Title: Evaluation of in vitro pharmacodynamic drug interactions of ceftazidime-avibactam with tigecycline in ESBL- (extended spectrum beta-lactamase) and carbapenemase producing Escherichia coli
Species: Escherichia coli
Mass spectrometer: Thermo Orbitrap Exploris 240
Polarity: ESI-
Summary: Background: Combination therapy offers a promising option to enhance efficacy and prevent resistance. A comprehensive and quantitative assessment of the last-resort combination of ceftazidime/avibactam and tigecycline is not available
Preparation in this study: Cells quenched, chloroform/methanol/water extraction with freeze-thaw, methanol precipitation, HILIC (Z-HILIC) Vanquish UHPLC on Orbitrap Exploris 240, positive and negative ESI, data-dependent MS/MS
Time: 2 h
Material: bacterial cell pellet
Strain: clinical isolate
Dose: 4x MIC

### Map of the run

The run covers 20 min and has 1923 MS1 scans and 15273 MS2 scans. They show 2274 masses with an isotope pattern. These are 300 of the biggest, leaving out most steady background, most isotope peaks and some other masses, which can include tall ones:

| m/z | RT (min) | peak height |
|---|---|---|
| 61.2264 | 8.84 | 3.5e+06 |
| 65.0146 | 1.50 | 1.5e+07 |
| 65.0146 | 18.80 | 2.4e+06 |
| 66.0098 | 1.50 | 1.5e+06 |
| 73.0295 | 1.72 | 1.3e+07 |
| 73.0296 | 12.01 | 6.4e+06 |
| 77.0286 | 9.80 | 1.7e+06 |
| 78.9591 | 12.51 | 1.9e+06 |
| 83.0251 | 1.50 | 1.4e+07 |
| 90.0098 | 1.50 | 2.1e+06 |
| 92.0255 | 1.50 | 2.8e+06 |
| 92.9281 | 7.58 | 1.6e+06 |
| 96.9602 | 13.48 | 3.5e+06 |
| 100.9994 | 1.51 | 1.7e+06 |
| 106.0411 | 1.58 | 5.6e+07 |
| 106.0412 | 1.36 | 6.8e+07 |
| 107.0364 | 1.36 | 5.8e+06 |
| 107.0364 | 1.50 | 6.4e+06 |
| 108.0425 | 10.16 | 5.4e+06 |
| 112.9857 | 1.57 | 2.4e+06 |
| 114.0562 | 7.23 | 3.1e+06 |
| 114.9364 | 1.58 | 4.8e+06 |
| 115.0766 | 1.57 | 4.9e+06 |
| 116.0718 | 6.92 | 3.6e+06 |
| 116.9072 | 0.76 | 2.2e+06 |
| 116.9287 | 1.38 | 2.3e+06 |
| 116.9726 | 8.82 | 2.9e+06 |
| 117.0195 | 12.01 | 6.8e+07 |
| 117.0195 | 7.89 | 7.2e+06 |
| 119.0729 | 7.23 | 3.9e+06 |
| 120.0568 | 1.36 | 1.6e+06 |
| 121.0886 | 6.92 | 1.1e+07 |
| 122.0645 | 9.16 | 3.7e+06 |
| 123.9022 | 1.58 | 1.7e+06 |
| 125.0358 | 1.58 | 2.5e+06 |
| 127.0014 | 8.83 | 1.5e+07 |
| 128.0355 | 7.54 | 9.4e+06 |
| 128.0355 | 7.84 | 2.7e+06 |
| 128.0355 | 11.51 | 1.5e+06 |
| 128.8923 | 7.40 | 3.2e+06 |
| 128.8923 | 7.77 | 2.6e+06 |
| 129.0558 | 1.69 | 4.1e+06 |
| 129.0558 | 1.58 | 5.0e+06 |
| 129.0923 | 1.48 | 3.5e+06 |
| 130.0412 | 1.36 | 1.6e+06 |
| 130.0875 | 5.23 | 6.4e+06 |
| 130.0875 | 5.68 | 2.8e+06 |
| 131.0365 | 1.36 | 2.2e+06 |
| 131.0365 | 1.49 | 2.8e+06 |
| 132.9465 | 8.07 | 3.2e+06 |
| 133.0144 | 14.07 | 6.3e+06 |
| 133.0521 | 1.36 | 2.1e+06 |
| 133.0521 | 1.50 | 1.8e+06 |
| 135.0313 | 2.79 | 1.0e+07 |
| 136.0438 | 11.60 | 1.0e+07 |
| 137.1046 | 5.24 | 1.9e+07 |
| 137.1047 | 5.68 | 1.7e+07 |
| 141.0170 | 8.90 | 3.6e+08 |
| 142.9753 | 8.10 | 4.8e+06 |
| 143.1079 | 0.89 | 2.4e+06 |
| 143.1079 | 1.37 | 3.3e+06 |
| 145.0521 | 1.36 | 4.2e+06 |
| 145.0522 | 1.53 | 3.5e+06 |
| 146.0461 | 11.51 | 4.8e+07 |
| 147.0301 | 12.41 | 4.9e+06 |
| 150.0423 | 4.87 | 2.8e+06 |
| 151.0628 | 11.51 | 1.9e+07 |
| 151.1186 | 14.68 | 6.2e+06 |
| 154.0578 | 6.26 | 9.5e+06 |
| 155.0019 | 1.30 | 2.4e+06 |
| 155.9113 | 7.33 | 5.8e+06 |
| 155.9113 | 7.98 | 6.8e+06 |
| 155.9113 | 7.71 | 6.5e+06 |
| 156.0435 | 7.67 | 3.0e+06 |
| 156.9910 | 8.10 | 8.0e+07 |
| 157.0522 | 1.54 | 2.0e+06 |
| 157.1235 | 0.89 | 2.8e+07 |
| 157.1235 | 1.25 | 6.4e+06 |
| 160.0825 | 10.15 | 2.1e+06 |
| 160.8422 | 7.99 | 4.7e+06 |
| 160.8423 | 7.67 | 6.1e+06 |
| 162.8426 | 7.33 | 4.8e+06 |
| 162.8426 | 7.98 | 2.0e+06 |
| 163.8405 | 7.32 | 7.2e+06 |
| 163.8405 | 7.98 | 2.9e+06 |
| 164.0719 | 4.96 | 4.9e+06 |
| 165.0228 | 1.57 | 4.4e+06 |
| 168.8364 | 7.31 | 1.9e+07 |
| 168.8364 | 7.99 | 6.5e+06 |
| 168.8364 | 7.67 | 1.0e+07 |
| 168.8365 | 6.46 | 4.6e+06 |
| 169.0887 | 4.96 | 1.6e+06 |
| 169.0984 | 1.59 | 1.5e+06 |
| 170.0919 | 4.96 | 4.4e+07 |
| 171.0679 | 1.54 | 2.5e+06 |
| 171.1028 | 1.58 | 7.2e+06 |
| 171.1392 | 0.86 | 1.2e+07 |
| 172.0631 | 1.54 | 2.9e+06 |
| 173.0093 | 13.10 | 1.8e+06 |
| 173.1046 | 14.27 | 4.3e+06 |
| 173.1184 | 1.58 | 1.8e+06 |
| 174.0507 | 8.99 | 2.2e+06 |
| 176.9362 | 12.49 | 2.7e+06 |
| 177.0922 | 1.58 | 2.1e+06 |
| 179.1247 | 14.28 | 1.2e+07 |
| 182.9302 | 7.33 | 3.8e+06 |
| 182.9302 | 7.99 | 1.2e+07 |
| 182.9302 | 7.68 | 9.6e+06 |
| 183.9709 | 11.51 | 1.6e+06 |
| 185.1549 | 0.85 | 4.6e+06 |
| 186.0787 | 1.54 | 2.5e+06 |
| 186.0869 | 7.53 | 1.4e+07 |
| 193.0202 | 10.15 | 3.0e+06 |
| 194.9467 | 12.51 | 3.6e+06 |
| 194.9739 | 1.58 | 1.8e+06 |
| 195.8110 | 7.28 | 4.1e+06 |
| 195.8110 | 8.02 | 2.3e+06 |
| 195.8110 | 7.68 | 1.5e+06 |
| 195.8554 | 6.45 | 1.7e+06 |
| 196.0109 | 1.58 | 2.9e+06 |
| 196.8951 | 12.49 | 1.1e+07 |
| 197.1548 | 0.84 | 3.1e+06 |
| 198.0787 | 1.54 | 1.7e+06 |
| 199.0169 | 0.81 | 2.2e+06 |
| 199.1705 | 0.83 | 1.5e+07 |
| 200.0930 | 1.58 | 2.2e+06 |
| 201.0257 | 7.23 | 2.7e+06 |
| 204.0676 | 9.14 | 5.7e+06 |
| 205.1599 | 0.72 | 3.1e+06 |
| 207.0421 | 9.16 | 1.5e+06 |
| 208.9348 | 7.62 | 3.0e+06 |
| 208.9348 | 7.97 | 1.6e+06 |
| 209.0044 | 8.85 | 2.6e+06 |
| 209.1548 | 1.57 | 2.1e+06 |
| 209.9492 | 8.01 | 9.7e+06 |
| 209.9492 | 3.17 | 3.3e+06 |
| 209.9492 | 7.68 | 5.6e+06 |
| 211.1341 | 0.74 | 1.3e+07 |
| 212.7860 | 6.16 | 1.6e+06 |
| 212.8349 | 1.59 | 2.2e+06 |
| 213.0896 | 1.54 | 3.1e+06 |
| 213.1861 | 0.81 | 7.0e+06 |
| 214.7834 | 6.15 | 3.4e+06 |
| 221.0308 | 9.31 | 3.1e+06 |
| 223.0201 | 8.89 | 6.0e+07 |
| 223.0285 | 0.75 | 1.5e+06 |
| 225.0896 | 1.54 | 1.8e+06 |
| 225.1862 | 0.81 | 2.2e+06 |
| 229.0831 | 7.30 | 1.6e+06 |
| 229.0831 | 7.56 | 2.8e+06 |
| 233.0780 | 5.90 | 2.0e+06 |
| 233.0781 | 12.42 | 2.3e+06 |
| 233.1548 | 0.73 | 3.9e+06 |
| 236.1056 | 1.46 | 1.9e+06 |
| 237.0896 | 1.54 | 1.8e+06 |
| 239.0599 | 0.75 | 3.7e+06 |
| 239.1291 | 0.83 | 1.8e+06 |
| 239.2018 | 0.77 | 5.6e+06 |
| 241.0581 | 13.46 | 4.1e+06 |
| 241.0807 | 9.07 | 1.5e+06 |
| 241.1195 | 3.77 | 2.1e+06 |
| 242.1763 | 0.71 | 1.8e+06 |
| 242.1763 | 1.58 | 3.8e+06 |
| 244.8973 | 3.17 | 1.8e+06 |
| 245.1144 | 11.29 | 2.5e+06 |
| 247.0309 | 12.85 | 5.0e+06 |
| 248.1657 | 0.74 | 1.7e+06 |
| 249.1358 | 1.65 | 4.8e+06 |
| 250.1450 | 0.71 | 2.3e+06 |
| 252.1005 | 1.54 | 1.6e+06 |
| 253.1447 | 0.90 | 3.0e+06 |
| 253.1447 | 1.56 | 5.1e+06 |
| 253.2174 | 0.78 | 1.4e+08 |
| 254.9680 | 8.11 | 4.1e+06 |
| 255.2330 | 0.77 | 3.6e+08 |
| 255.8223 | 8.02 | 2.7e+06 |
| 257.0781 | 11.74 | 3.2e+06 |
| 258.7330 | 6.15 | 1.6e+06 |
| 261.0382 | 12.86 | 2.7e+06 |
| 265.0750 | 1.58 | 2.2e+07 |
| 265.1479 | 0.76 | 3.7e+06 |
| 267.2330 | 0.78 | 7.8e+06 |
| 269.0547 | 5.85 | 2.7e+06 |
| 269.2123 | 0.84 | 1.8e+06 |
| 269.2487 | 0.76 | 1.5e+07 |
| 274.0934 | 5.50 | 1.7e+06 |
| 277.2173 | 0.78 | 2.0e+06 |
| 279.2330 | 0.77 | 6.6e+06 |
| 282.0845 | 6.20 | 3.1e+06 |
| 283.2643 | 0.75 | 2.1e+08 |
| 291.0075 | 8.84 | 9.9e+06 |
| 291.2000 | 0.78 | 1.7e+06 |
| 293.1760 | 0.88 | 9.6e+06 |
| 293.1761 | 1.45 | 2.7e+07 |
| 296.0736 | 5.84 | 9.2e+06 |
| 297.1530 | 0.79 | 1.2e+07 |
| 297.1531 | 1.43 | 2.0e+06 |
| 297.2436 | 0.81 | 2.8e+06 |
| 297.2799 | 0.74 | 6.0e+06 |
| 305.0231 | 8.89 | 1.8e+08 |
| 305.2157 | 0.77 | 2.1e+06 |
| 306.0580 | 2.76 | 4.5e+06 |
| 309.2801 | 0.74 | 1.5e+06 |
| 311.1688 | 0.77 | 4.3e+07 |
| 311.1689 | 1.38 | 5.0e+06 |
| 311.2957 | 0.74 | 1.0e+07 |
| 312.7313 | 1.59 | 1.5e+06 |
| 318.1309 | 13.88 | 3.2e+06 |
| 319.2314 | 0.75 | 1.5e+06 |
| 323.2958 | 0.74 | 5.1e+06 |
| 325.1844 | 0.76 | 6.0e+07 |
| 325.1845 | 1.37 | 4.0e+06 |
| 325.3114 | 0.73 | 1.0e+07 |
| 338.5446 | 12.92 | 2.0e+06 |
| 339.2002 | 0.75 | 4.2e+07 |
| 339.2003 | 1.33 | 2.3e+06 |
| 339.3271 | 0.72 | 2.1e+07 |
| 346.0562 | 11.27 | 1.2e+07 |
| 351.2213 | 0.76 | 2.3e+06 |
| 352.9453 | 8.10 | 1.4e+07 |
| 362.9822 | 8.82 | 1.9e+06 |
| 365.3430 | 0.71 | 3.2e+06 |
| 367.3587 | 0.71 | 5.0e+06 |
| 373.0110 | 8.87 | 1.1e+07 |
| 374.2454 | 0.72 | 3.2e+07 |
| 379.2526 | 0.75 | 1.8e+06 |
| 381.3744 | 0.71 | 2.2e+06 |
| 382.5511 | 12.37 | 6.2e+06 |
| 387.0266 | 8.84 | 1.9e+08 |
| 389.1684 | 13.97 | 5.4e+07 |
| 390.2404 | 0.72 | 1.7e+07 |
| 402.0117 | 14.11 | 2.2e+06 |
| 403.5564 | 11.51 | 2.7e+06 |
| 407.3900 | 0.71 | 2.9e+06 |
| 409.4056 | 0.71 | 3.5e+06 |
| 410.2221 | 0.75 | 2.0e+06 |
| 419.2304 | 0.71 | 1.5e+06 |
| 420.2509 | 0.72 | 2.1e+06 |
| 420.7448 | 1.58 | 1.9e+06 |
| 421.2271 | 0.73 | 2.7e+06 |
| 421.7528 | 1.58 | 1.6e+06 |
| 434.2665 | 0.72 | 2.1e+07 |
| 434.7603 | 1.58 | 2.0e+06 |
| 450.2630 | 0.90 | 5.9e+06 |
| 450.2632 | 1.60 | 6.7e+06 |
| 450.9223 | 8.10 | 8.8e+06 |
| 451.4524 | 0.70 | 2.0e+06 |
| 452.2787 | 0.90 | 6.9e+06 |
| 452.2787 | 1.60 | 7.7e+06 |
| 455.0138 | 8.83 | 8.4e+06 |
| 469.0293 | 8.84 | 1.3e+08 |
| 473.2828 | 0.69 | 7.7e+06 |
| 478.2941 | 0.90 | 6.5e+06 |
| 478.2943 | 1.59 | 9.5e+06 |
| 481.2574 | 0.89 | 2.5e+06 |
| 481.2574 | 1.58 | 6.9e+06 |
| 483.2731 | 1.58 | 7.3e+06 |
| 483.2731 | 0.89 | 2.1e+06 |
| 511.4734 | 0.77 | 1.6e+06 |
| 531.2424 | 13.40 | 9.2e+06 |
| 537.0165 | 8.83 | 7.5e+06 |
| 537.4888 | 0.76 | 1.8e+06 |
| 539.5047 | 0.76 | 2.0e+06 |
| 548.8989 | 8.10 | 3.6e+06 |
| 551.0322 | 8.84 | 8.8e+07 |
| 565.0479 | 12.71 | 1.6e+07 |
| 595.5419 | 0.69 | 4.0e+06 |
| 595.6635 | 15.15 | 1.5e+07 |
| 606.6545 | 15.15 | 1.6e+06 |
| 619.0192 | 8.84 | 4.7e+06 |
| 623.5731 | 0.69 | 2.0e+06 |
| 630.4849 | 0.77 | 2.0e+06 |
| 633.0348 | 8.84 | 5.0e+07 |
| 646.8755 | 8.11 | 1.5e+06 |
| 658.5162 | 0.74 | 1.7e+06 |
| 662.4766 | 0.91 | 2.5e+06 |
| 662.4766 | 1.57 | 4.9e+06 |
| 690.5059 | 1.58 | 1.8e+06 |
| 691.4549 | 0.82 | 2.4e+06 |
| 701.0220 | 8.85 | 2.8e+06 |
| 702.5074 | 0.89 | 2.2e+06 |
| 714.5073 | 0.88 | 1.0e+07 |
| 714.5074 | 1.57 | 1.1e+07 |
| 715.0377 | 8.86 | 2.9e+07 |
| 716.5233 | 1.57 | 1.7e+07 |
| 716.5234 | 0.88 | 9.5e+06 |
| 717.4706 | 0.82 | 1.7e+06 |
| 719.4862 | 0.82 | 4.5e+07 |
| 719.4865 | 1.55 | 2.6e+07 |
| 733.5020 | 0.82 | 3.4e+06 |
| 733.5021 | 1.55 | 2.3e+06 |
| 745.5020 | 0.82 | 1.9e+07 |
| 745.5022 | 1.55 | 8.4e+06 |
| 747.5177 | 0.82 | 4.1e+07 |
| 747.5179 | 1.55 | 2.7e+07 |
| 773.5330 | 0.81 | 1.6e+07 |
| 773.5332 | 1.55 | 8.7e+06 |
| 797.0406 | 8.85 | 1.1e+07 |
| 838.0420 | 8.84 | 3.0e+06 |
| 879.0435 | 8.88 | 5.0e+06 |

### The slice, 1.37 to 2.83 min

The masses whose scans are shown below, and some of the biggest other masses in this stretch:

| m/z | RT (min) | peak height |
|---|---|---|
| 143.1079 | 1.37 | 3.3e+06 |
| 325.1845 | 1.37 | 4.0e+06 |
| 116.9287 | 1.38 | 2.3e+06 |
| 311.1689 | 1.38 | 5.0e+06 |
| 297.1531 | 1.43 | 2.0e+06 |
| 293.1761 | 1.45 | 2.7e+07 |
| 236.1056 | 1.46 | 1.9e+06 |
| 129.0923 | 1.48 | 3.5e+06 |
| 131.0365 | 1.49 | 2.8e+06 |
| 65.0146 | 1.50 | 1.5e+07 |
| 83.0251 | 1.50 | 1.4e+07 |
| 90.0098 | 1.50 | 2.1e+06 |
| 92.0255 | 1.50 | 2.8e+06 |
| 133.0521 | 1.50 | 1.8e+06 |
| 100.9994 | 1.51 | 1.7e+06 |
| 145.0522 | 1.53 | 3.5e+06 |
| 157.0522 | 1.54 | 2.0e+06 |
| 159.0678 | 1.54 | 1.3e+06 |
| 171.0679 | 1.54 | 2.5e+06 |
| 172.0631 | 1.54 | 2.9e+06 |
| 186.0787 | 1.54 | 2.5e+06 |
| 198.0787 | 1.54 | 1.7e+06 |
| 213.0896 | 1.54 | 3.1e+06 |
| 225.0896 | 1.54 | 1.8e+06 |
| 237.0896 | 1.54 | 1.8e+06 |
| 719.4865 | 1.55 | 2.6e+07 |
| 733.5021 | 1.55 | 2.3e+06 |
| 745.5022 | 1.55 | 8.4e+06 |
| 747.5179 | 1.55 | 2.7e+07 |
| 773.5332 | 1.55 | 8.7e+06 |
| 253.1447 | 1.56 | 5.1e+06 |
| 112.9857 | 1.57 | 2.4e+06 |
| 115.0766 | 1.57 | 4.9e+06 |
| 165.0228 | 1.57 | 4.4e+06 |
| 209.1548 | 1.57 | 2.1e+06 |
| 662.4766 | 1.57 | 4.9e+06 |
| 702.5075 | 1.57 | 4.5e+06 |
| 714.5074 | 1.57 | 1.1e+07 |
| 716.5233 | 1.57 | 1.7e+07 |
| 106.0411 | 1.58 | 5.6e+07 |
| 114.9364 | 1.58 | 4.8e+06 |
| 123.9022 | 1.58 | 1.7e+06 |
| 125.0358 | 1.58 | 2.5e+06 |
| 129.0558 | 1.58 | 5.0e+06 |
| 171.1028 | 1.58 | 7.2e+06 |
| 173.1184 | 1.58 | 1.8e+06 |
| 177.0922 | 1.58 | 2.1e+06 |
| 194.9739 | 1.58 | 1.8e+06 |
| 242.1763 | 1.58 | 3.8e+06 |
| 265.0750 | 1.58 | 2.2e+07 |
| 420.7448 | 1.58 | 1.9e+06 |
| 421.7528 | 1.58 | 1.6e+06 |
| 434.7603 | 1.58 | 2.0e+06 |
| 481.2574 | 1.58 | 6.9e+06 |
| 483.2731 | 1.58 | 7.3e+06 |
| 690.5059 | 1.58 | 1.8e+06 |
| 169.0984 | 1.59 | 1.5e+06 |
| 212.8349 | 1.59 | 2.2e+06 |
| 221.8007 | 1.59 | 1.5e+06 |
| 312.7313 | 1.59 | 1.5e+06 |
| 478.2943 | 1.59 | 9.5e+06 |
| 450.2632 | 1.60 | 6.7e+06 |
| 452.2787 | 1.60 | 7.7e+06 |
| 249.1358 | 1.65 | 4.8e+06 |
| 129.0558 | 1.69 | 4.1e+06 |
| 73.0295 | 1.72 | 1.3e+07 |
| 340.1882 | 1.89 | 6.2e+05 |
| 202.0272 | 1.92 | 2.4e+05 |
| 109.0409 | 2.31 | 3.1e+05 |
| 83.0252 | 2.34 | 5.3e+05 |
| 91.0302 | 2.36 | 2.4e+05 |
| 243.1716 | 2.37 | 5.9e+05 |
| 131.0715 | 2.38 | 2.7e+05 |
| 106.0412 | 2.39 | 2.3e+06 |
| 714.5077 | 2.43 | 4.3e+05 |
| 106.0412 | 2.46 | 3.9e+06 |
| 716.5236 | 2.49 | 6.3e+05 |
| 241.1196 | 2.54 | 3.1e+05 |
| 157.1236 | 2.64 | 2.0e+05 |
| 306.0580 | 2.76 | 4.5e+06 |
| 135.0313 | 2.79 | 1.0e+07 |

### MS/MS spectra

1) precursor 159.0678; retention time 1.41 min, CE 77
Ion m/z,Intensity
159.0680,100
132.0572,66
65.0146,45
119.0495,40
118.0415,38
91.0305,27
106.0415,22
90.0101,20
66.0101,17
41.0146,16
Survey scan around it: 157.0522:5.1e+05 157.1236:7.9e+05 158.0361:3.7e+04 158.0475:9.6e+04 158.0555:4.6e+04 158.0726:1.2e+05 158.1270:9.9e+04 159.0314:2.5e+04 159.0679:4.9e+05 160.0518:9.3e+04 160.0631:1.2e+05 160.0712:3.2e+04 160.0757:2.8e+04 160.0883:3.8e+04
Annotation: The ion is C8H7N4-.
Peaks:
  m/z 159.0680 C8H7N4- (precursor)
  m/z 132.0572 C7H6N3- (loss of HCN)
  m/z 119.0495 C6H5N3-•
  m/z 118.0415 C6H4N3- (loss of C2H3N)
  m/z 106.0415 C5H4N3- (loss of C3H3N)
  m/z 91.0305 C5H3N2- (loss of C3H4N2)
  m/z 90.0101 C4N3- (loss of C4H7N)
  m/z 65.0146 C3HN2- (loss of C5H6N2)

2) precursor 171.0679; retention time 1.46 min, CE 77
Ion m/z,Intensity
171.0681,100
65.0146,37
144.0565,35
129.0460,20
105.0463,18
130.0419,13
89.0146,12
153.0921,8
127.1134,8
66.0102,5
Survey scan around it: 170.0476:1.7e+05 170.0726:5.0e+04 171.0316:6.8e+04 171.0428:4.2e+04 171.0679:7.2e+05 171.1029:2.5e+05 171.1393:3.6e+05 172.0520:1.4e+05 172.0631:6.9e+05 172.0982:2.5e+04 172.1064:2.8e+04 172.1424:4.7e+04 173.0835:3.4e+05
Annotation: C9H7N4-; most likely C9H8N4 as [M-H]-. No structure assigned.
Peaks:
  m/z 171.0681 C9H7N4- (precursor)
  m/z 144.0565 C8H6N3- (loss of HCN)
  m/z 130.0419 C7H4N3- (loss of C2H3N)
  m/z 129.0460 C8H5N2- (loss of CH2N2)
  m/z 105.0463 C6H5N2- (loss of C3H2N2)
  m/z 65.0146 C3HN2-
Structure candidates for C9H8N4 [M-H]-, most likely first:
  2-amino-4,6-dimethylpyridine-3,5-dicarbonitrile, Cc1nc(N)c(C#N)c(C)c1C#N 28%
  3,3-bis(cyanomethyl)pentanedinitrile, N#CCC(CC#N)(CC#N)CC#N 3%
  not listed 69%

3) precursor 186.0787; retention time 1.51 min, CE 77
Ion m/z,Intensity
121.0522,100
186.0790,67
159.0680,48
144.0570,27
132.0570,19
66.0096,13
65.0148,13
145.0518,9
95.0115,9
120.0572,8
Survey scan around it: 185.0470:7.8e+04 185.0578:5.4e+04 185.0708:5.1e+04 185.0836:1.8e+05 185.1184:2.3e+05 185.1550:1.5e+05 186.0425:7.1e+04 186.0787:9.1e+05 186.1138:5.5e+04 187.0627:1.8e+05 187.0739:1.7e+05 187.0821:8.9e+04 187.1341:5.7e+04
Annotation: The ion is C9H8N5-.
Peaks:
  m/z 186.0790 C9H8N5- (precursor)
  m/z 159.0680 C8H7N4- (loss of HCN)
  m/z 145.0518 C7H5N4- (loss of C2H3N)
  m/z 144.0570 C8H6N3- (loss of CH2N2)
  m/z 132.0570 C7H6N3- (loss of C2H2N2)
  m/z 121.0522 C5H5N4- (loss of C4H3N)
  m/z 120.0572 C6H6N3- (loss of C3H2N2)
  m/z 65.0148 C3HN2-

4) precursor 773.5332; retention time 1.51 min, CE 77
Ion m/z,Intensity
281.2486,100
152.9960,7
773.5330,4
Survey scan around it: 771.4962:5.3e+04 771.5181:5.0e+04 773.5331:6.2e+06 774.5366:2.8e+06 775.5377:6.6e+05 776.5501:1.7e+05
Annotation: [M-H]- of PG 18:1_18:1, C42H79O10P (rule-based lipid annotation).
Peaks:
  m/z 773.5330 C42H78O10P- (precursor)
  m/z 281.2486 C18H33O2-
  m/z 152.9960 C3H6O5P-

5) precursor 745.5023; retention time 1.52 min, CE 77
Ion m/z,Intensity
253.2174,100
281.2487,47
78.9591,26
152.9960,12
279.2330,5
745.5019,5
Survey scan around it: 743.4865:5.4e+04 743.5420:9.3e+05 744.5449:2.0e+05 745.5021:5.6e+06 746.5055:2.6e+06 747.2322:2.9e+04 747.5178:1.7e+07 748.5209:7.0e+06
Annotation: Level 3: PG 16:1_18:1 | C40H75O10P | [M-H]-.
Peaks:
  m/z 745.5019 C40H74O10P- (precursor)
  m/z 281.2487 C18H33O2-
  m/z 279.2330 C18H31O2-
  m/z 253.2174 C16H29O2-
  m/z 152.9960 C3H6O5P-
  m/z 78.9591 O3P-

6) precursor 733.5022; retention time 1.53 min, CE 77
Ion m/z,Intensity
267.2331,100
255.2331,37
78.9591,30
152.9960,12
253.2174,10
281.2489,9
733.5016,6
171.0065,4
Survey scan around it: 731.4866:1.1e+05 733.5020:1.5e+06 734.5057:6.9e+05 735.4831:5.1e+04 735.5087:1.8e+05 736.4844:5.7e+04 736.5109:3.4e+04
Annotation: The fragments point to phosphatidylglycerol (or its isomer BMP): PG 16:0_17:1, C39H75O10P, [M-H]-. Chain lengths come from the fragments; sn-positions and double-bond positions are open.
Peaks:
  m/z 733.5016 C39H74O10P- (precursor)
  m/z 281.2489 C18H33O2-
  m/z 267.2331 C17H31O2-
  m/z 255.2331 C16H31O2-
  m/z 253.2174 C16H29O2-
  m/z 171.0065 C3H8O6P-
  m/z 152.9960 C3H6O5P-
  m/z 78.9591 O3P-

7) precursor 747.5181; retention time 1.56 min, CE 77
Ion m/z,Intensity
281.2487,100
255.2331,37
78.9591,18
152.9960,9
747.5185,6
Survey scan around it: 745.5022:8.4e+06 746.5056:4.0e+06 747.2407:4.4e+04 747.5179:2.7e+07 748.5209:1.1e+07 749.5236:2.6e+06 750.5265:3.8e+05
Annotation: The fragments point to phosphatidylglycerol (or its isomer BMP): PG 16:0_18:1, C40H77O10P, [M-H]-.
Peaks:
  m/z 747.5185 C40H76O10P- (precursor)
  m/z 281.2487 C18H33O2-
  m/z 255.2331 C16H31O2-
  m/z 152.9960 C3H6O5P-
  m/z 78.9591 O3P-

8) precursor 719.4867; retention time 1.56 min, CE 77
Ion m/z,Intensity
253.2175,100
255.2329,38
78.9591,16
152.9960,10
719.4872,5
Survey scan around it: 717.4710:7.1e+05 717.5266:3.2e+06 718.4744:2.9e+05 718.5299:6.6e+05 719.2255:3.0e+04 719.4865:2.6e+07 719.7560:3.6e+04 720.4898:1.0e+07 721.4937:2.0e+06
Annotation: [M-H]- of PG 16:0_16:1, C38H73O10P (rule-based lipid annotation).
Peaks:
  m/z 719.4872 C38H72O10P- (precursor)
  m/z 255.2329 C16H31O2-
  m/z 253.2175 C16H29O2-
  m/z 152.9960 C3H6O5P-
  m/z 78.9591 O3P-

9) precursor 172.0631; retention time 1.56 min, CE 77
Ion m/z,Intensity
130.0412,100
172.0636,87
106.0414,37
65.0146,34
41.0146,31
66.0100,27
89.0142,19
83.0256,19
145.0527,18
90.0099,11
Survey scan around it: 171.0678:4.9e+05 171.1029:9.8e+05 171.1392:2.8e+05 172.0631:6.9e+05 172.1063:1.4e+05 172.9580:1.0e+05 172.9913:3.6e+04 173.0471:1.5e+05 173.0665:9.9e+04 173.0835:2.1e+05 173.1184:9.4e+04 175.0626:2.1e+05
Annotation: The ion is C8H6N5-.
Peaks:
  m/z 172.0636 C8H6N5- (precursor)
  m/z 145.0527 C7H5N4- (loss of HCN)
  m/z 130.0412 C7H4N3- (loss of CH2N2)
  m/z 106.0414 C5H4N3- (loss of C3H2N2)
  m/z 90.0099 C4N3- (loss of C4H6N2)
  m/z 65.0146 C3HN2-

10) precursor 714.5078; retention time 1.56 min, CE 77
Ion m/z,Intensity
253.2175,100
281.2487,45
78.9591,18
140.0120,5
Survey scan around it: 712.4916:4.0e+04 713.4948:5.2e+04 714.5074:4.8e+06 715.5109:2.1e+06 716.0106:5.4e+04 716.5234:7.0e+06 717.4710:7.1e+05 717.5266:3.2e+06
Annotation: The fragments point to phosphatidylethanolamine: PE 16:1_18:1, C39H74NO8P, [M-H]-.
Peaks:
  m/z 281.2487 C18H33O2-
  m/z 253.2175 C16H29O2-
  m/z 140.0120 C2H7NO4P-
  m/z 78.9591 O3P-

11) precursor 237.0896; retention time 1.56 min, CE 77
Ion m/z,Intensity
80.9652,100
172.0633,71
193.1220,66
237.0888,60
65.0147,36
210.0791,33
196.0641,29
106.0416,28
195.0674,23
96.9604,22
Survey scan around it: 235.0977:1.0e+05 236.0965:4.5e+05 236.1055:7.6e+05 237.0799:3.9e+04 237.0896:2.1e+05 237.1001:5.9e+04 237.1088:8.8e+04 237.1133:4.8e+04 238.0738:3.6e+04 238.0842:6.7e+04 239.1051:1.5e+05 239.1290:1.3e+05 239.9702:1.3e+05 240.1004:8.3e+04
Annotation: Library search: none. No confident formula. Neutral losses: HCN to 210.0791. The spectrum may be mixed.

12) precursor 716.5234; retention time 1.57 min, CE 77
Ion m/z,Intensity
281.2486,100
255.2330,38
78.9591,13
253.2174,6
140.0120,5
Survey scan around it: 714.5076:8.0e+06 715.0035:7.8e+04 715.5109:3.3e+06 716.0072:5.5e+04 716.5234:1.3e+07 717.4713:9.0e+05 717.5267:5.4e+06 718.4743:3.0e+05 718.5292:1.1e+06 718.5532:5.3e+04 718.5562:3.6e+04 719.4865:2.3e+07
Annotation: [M-H]- of PE 16:0_18:1, C39H76NO8P (rule-based lipid annotation).
Peaks:
  m/z 281.2486 C18H33O2-
  m/z 255.2330 C16H31O2-
  m/z 253.2174 C16H29O2-
  m/z 140.0120 C2H7NO4P-
  m/z 78.9591 O3P-

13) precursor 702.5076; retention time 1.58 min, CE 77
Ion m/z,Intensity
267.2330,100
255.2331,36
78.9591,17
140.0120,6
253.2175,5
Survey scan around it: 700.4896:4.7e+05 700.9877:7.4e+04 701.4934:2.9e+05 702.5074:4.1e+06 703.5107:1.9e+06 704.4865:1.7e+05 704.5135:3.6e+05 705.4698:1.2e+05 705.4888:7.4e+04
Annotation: Fragments are those of a phosphatidylethanolamine. Mass fits PE 16:0_17:1, C38H74NO8P, as [M-H]-.
Peaks:
  m/z 267.2330 C17H31O2-
  m/z 255.2331 C16H31O2-
  m/z 253.2175 C16H29O2-
  m/z 140.0120 C2H7NO4P-
  m/z 78.9591 O3P-

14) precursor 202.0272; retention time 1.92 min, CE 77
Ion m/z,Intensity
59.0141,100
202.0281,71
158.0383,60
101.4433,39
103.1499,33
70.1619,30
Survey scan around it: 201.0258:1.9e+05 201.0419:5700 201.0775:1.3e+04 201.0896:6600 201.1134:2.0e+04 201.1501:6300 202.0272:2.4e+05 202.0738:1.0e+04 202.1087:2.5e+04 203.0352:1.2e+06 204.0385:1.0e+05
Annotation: Best ion formula, uncertain: C8H9ClNO3-. Another ion of the same compound would help confirm this.
Peaks:
  m/z 202.0281 C8H9ClNO3- (precursor)
  m/z 158.0383 C7H9ClNO- (loss of CO2)
  m/z 59.0141 C2H3O2-

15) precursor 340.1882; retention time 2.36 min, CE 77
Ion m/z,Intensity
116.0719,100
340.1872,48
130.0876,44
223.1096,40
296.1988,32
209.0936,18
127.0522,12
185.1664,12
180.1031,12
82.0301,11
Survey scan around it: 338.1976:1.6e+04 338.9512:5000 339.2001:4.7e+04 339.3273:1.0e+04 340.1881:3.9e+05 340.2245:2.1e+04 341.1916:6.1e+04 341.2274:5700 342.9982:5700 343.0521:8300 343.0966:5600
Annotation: The ion is C16H26N3O5-.
Peaks:
  m/z 340.1872 C16H26N3O5- (precursor)
  m/z 296.1988 C15H26N3O3- (loss of CO2)
  m/z 223.1096 C11H15N2O3-
  m/z 209.0936 C10H13N2O3-
  m/z 185.1664 C10H21N2O-
  m/z 180.1031 C10H14NO2-
  m/z 130.0876 C6H12NO2-
  m/z 127.0522 C5H7N2O2-
  m/z 116.0719 C5H10NO2-
  m/z 82.0301 C4H4NO-

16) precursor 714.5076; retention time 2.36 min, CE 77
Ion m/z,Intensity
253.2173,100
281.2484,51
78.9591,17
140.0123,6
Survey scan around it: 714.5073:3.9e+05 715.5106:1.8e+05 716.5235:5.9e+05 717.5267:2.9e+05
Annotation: The fragments point to phosphatidylethanolamine: PE 16:1_18:1, C39H74NO8P, [M-H]-.
Peaks:
  m/z 281.2484 C18H33O2-
  m/z 253.2173 C16H29O2-
  m/z 140.0123 C2H7NO4P-
  m/z 78.9591 O3P-

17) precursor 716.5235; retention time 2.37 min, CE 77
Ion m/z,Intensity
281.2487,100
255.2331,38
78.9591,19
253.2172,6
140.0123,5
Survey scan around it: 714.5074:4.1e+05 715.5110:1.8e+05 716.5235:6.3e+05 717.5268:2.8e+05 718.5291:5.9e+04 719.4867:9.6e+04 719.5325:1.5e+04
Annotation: Fragments are those of a phosphatidylethanolamine. Mass fits PE 16:0_18:1, C39H76NO8P, as [M-H]-.
Peaks:
  m/z 281.2487 C18H33O2-
  m/z 255.2331 C16H31O2-
  m/z 253.2172 C16H29O2-
  m/z 140.0123 C2H7NO4P-
  m/z 78.9591 O3P-

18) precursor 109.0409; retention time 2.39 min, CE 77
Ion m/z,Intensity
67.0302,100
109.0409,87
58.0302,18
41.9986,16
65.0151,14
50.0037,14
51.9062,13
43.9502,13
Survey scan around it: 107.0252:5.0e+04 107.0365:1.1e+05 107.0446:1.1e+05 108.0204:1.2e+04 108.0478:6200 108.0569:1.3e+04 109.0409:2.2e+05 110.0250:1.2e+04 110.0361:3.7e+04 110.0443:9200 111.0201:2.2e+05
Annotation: C5H5N2O-; most likely C5H6N2O as [M-H]-. No structure assigned.
Peaks:
  m/z 109.0409 C5H5N2O- (precursor)
  m/z 67.0302 C3H3N2- (loss of C2H2O)
  m/z 65.0151 C3HN2- (loss of C2H4O)
  m/z 50.0037 C3N- (loss of C2H5NO)
  m/z 41.9986 CNO- (loss of C4H5N)
Structure candidates for C5H6N2O [M-H]-, most likely first:
  N-[(Z)-2-cyanoethenyl]acetamide, CC(=O)NC=CC#N 30%
  N-(1-cyanoethenyl)acetamide, C=C(C#N)NC(C)=O 8%
  not listed 62%

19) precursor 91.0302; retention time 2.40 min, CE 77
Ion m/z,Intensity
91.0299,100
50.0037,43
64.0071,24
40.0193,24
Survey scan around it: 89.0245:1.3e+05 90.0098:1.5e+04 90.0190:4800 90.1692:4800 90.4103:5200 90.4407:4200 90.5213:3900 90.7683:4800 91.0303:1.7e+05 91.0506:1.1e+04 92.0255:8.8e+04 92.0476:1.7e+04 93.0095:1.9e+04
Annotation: The ion is C5H3N2-.
Peaks:
  m/z 91.0299 C5H3N2- (precursor)
  m/z 64.0071 C3N2-•
  m/z 50.0037 C3N- (loss of C2H3N)

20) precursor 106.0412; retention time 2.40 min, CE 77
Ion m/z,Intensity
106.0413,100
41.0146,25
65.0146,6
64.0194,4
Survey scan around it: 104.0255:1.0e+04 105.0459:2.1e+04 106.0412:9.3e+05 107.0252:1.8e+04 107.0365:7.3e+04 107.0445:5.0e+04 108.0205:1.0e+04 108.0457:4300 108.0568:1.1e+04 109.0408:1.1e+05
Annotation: The ion is C5H4N3-. Possibly formed in the source.
Peaks:
  m/z 106.0413 C5H4N3- (precursor)
  m/z 65.0146 C3HN2- (loss of C2H3N)
  m/z 64.0194 C4H2N- (loss of CH2N2)

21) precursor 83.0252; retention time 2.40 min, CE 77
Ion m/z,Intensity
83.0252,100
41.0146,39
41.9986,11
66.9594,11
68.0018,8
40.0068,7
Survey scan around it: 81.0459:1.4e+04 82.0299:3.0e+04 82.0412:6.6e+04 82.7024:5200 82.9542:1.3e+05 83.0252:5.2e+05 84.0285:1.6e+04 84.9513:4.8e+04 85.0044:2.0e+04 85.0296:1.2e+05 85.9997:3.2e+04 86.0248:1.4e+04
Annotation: C3H3N2O-; most likely C3H4N2O as [M-H]-. No structure assigned.
Peaks:
  m/z 83.0252 C3H3N2O- (precursor)
  m/z 68.0018 C2N2O-•
  m/z 41.9986 CNO- (loss of C2H3N)
Structure candidates for C3H4N2O [M-H]-, most likely first:
  N-cyanoacetamide, CC(=O)NC#N 43%
  not listed 57%

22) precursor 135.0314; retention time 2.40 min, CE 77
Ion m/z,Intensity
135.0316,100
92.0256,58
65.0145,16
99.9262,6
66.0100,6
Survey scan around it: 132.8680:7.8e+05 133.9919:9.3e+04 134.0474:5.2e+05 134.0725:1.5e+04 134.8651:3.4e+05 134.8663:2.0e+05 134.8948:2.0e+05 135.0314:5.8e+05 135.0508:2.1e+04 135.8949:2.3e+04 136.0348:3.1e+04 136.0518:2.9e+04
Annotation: The ion is C5H3N4O-. Likely class: Imidazopyrimidines.
Peaks:
  m/z 135.0316 C5H3N4O- (precursor)
  m/z 92.0256 C4H2N3- (loss of HNCO)
  m/z 65.0145 C3HN2- (loss of C2H2N2O)

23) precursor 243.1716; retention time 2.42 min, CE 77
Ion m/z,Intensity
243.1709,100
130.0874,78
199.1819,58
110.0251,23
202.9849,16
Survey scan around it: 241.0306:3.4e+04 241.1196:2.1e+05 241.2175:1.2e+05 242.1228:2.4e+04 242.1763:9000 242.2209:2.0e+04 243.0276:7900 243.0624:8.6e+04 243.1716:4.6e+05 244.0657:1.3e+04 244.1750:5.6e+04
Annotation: C12H23N2O3-; most likely C12H24N2O3 as [M-H]-. No structure assigned. Likely class: Carboxylic acids and derivatives.
Peaks:
  m/z 243.1709 C12H23N2O3- (precursor)
  m/z 199.1819 C11H23N2O- (loss of CO2)
  m/z 130.0874 C6H12NO2-
  m/z 110.0251 C5H4NO2-
Structure candidates for C12H24N2O3 [M-H]-, most likely first:
  H-Leu-Ile-OH, CCC(C)C(NC(=O)C(N)CC(C)C)C(=O)O 15%
  Leucylleucine, CC(C)CC(N)C(=O)NC(CC(C)C)C(=O)O 8%
  Isoleucylisoleucine, CCC(C)C(N)C(=O)NC(C(=O)O)C(C)CC 7%
  H-Ile-Leu-OH, CCC(C)C(N)C(=O)NC(CC(C)C)C(=O)O 5%
  not listed 65%

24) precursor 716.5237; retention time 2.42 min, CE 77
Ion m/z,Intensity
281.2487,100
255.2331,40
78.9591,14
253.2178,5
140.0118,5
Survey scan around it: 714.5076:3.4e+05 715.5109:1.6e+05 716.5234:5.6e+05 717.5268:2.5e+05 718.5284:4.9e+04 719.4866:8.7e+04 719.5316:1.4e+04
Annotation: Fragments are those of a phosphatidylethanolamine. Mass fits PE 16:0_18:1, C39H76NO8P, as [M-H]-.
Peaks:
  m/z 281.2487 C18H33O2-
  m/z 255.2331 C16H31O2-
  m/z 253.2178 C16H29O2-
  m/z 140.0118 C2H7NO4P-
  m/z 78.9591 O3P-

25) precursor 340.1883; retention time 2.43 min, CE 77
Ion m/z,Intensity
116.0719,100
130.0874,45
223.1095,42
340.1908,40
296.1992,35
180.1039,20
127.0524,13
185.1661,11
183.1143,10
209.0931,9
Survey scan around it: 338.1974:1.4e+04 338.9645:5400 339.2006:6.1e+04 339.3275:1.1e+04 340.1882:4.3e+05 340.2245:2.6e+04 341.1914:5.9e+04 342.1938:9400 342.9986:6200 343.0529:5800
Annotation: The ion is C16H26N3O5-.
Peaks:
  m/z 340.1908 C16H26N3O5- (precursor)
  m/z 296.1992 C15H26N3O3- (loss of CO2)
  m/z 223.1095 C11H15N2O3-
  m/z 209.0931 C10H13N2O3-
  m/z 185.1661 C10H21N2O-
  m/z 183.1143 C9H15N2O2-
  m/z 180.1039 C10H14NO2-
  m/z 130.0874 C6H12NO2-
  m/z 127.0524 C5H7N2O2-
  m/z 116.0719 C5H10NO2-

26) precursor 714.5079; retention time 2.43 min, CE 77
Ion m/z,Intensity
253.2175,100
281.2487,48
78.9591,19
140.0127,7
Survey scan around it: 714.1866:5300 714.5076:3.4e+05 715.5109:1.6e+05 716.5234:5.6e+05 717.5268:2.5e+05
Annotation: PE 16:1_18:1, C39H74NO8P, [M-H]-; phosphatidylethanolamine by its class-specific fragments. Double-bond positions are not determined.
Peaks:
  m/z 281.2487 C18H33O2-
  m/z 253.2175 C16H29O2-
  m/z 140.0127 C2H7NO4P-
  m/z 78.9591 O3P-

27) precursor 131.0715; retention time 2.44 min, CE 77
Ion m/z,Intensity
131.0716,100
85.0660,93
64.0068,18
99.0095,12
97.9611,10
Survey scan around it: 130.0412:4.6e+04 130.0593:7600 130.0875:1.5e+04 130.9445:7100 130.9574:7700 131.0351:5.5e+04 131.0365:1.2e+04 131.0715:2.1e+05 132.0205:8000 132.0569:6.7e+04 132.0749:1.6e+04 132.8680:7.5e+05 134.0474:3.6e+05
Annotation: The ion is C6H11O3-.
Peaks:
  m/z 131.0716 C6H11O3- (precursor)
  m/z 85.0660 C5H9O- (loss of CH2O2)

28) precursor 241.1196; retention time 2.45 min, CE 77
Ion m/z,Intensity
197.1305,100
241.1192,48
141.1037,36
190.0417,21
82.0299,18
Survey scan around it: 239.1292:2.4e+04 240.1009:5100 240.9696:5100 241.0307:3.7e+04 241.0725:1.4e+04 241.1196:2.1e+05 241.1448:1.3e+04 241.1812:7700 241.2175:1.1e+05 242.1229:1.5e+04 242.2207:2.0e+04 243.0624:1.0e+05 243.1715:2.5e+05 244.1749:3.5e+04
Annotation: C11H17N2O4-; most likely C11H18N2O4 as [M-H]-. No structure assigned. Likely class: Carboxylic acids and derivatives.
Peaks:
  m/z 241.1192 C11H17N2O4- (precursor)
  m/z 197.1305 C10H17N2O2- (loss of CO2)
  m/z 141.1037 C7H13N2O-
  m/z 82.0299 C4H4NO-
Structure candidates for C11H18N2O4 [M-H]-, most likely first:
  Pyroglutamylleucine, CC(C)CC(NC(=O)C1CCC(=O)N1)C(=O)O 41%
  PyroglutamylIsoleucine, CCC(C)C(NC(=O)C1CCC(=O)N1)C(=O)O 28%
  2-[(5-oxopyrrolidine-2-carbonyl)amino]hexanoic acid, CCCCC(NC(=O)C1CCC(=O)N1)C(=O)O 5%
  not listed 26%

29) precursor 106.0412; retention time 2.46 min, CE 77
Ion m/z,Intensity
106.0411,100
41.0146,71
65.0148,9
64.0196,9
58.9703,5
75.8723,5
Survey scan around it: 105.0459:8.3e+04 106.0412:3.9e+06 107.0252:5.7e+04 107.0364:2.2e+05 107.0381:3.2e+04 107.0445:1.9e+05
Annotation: C5H4N3-; most likely C5H5N3 as [M-H]-. No structure assigned.
Peaks:
  m/z 106.0411 C5H4N3- (precursor)
  m/z 65.0148 C3HN2- (loss of C2H3N)
  m/z 64.0196 C4H2N- (loss of CH2N2)
Structure candidates for C5H5N3 [M-H]-, most likely first:
  5-ethynyl-1H-imidazol-2-amine, C#Cc1cnc(N)[nH]1 11%
  CC(CC#N)=NC#N (in silico) 4%
  not listed 85%

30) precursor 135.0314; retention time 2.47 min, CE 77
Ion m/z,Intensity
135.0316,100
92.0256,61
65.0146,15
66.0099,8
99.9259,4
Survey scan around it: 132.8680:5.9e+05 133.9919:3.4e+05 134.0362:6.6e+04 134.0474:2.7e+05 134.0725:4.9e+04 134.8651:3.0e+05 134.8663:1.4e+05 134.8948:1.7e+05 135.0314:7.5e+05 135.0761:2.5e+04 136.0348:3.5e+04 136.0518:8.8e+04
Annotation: The ion is C5H3N4O-. Likely class: Imidazopyrimidines.
Peaks:
  m/z 135.0316 C5H3N4O- (precursor)
  m/z 92.0256 C4H2N3- (loss of HNCO)
  m/z 65.0146 C3HN2- (loss of C2H2N2O)

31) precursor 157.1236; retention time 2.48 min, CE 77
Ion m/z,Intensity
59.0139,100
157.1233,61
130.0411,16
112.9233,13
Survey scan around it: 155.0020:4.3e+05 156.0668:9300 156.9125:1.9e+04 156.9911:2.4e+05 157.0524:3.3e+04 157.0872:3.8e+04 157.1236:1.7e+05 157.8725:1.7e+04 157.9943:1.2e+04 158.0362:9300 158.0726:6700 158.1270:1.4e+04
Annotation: C9H17O2-; most likely C9H18O2 as [M-H]-. No structure assigned.
Peaks:
  m/z 157.1233 C9H17O2- (precursor)
  m/z 59.0139 C2H3O2- (loss of C7H14)
Structure candidates for C9H18O2 [M-H]-, most likely first:
  3,5,5-trimethyl-hexanoic acid, CC(CC(=O)O)CC(C)(C)C 33%
  Heptyl acetate, CCCCCCCOC(C)=O 3%
  not listed 64%

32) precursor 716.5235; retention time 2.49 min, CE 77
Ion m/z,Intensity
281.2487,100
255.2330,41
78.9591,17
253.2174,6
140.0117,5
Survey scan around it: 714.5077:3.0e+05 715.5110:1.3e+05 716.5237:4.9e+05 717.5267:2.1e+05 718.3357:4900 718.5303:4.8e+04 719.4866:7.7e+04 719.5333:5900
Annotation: Lipid: PE 16:0_18:1 (C39H76NO8P, [M-H]-).
Peaks:
  m/z 281.2487 C18H33O2-
  m/z 255.2330 C16H31O2-
  m/z 253.2174 C16H29O2-
  m/z 140.0117 C2H7NO4P-
  m/z 78.9591 O3P-

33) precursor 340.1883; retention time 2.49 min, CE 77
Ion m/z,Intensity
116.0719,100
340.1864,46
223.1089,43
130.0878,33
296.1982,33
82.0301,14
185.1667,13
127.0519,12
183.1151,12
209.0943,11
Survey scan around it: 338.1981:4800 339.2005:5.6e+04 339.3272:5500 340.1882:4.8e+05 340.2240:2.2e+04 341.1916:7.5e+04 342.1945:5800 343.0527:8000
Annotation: The ion is C16H26N3O5-.
Peaks:
  m/z 340.1864 C16H26N3O5- (precursor)
  m/z 296.1982 C15H26N3O3- (loss of CO2)
  m/z 223.1089 C11H15N2O3-
  m/z 209.0943 C10H13N2O3-
  m/z 185.1667 C10H21N2O-
  m/z 183.1151 C9H15N2O2-
  m/z 130.0878 C6H12NO2-
  m/z 127.0519 C5H7N2O2-
  m/z 116.0719 C5H10NO2-
  m/z 82.0301 C4H4NO-

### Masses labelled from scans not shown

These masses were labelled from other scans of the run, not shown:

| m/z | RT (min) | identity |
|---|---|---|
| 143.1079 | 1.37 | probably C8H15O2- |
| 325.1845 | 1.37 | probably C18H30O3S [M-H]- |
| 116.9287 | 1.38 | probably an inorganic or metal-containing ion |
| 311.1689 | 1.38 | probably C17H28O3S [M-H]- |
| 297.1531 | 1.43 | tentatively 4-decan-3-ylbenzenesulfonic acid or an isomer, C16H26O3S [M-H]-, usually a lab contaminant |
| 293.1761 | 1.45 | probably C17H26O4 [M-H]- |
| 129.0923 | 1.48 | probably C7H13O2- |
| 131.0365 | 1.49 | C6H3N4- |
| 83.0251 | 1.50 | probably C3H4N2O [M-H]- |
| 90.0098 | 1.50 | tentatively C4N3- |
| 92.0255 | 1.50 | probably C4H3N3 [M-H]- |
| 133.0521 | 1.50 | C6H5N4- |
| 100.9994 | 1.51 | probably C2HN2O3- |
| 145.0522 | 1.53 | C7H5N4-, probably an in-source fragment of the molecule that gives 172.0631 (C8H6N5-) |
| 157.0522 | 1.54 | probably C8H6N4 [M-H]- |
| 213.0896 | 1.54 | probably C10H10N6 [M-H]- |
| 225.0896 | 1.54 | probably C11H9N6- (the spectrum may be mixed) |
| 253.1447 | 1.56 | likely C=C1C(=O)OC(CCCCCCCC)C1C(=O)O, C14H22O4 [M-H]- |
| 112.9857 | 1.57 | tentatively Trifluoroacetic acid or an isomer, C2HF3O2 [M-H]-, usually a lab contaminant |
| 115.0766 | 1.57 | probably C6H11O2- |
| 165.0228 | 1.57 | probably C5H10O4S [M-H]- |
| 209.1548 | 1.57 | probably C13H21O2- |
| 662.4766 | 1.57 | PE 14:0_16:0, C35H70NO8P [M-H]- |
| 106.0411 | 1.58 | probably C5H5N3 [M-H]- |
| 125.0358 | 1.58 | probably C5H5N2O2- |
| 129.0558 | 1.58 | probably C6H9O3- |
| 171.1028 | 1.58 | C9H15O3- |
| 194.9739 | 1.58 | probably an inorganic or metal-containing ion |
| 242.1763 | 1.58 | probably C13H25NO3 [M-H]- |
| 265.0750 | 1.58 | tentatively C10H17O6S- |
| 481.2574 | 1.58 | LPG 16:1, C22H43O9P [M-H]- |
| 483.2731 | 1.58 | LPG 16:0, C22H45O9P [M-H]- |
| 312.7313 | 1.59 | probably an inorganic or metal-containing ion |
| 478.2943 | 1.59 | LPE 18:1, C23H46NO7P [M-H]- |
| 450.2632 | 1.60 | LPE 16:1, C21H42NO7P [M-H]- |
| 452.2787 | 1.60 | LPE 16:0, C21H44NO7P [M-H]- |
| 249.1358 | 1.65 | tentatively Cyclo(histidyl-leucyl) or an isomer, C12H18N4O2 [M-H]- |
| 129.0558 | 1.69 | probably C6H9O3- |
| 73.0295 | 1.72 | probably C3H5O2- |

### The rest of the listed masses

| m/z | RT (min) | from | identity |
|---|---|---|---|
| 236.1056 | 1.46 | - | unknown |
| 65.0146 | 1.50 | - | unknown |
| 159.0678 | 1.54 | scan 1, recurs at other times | C8H7N4- (perhaps background, or a peak's tail) |
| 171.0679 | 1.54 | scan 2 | probably C9H8N4 [M-H]- |
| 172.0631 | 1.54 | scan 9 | C8H6N5- |
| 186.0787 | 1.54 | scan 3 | C9H8N5- |
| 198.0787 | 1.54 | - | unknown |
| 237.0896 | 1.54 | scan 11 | unknown |
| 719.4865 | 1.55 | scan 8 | PG 16:0_16:1 or its isomer BMP, C38H73O10P [M-H]- |
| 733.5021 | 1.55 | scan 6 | PG 16:0_17:1 or its isomer BMP, C39H75O10P [M-H]- |
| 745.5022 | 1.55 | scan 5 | PG 16:1_18:1 or its isomer BMP, C40H75O10P [M-H]- |
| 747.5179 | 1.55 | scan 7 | PG 16:0_18:1 or its isomer BMP, C40H77O10P [M-H]- |
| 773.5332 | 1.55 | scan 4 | PG 18:1_18:1 or its isomer BMP, C42H79O10P [M-H]- |
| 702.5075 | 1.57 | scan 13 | PE 16:0_17:1, C38H74NO8P [M-H]- |
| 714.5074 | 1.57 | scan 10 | PE 16:1_18:1, C39H74NO8P [M-H]- |
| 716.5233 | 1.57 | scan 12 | PE 16:0_18:1, C39H76NO8P [M-H]- |
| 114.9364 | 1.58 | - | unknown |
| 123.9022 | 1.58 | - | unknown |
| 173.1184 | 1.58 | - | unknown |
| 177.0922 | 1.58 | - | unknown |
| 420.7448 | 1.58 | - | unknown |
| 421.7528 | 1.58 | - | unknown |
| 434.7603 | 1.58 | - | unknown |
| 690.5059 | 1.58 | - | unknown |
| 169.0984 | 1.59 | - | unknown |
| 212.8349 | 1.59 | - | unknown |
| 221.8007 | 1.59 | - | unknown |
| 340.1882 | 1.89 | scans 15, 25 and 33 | C16H26N3O5- |
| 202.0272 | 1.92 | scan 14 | tentatively C8H9ClNO3- |
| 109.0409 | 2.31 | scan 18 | probably C5H6N2O [M-H]- |
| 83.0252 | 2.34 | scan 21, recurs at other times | probably C3H4N2O [M-H]- (perhaps background, or a peak's tail) |
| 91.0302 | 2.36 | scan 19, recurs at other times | C5H3N2- (perhaps background, or a peak's tail) |
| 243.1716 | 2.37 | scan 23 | probably C12H24N2O3 [M-H]- |
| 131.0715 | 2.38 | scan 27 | C6H11O3- |
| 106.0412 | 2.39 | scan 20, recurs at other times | C5H4N3- (perhaps background, or a peak's tail) |
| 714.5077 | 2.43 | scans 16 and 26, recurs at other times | PE 16:1_18:1, C39H74NO8P [M-H]- (perhaps background, or a peak's tail) |
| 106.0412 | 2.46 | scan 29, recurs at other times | probably C5H5N3 [M-H]- (perhaps background, or a peak's tail) |
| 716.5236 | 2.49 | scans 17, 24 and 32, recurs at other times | PE 16:0_18:1, C39H76NO8P [M-H]- (perhaps background, or a peak's tail) |
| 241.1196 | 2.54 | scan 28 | probably C11H18N2O4 [M-H]- |
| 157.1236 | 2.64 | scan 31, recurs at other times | probably C9H18O2 [M-H]- (perhaps background, or a peak's tail) |
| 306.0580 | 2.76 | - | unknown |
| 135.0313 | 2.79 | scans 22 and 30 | C5H3N4O- |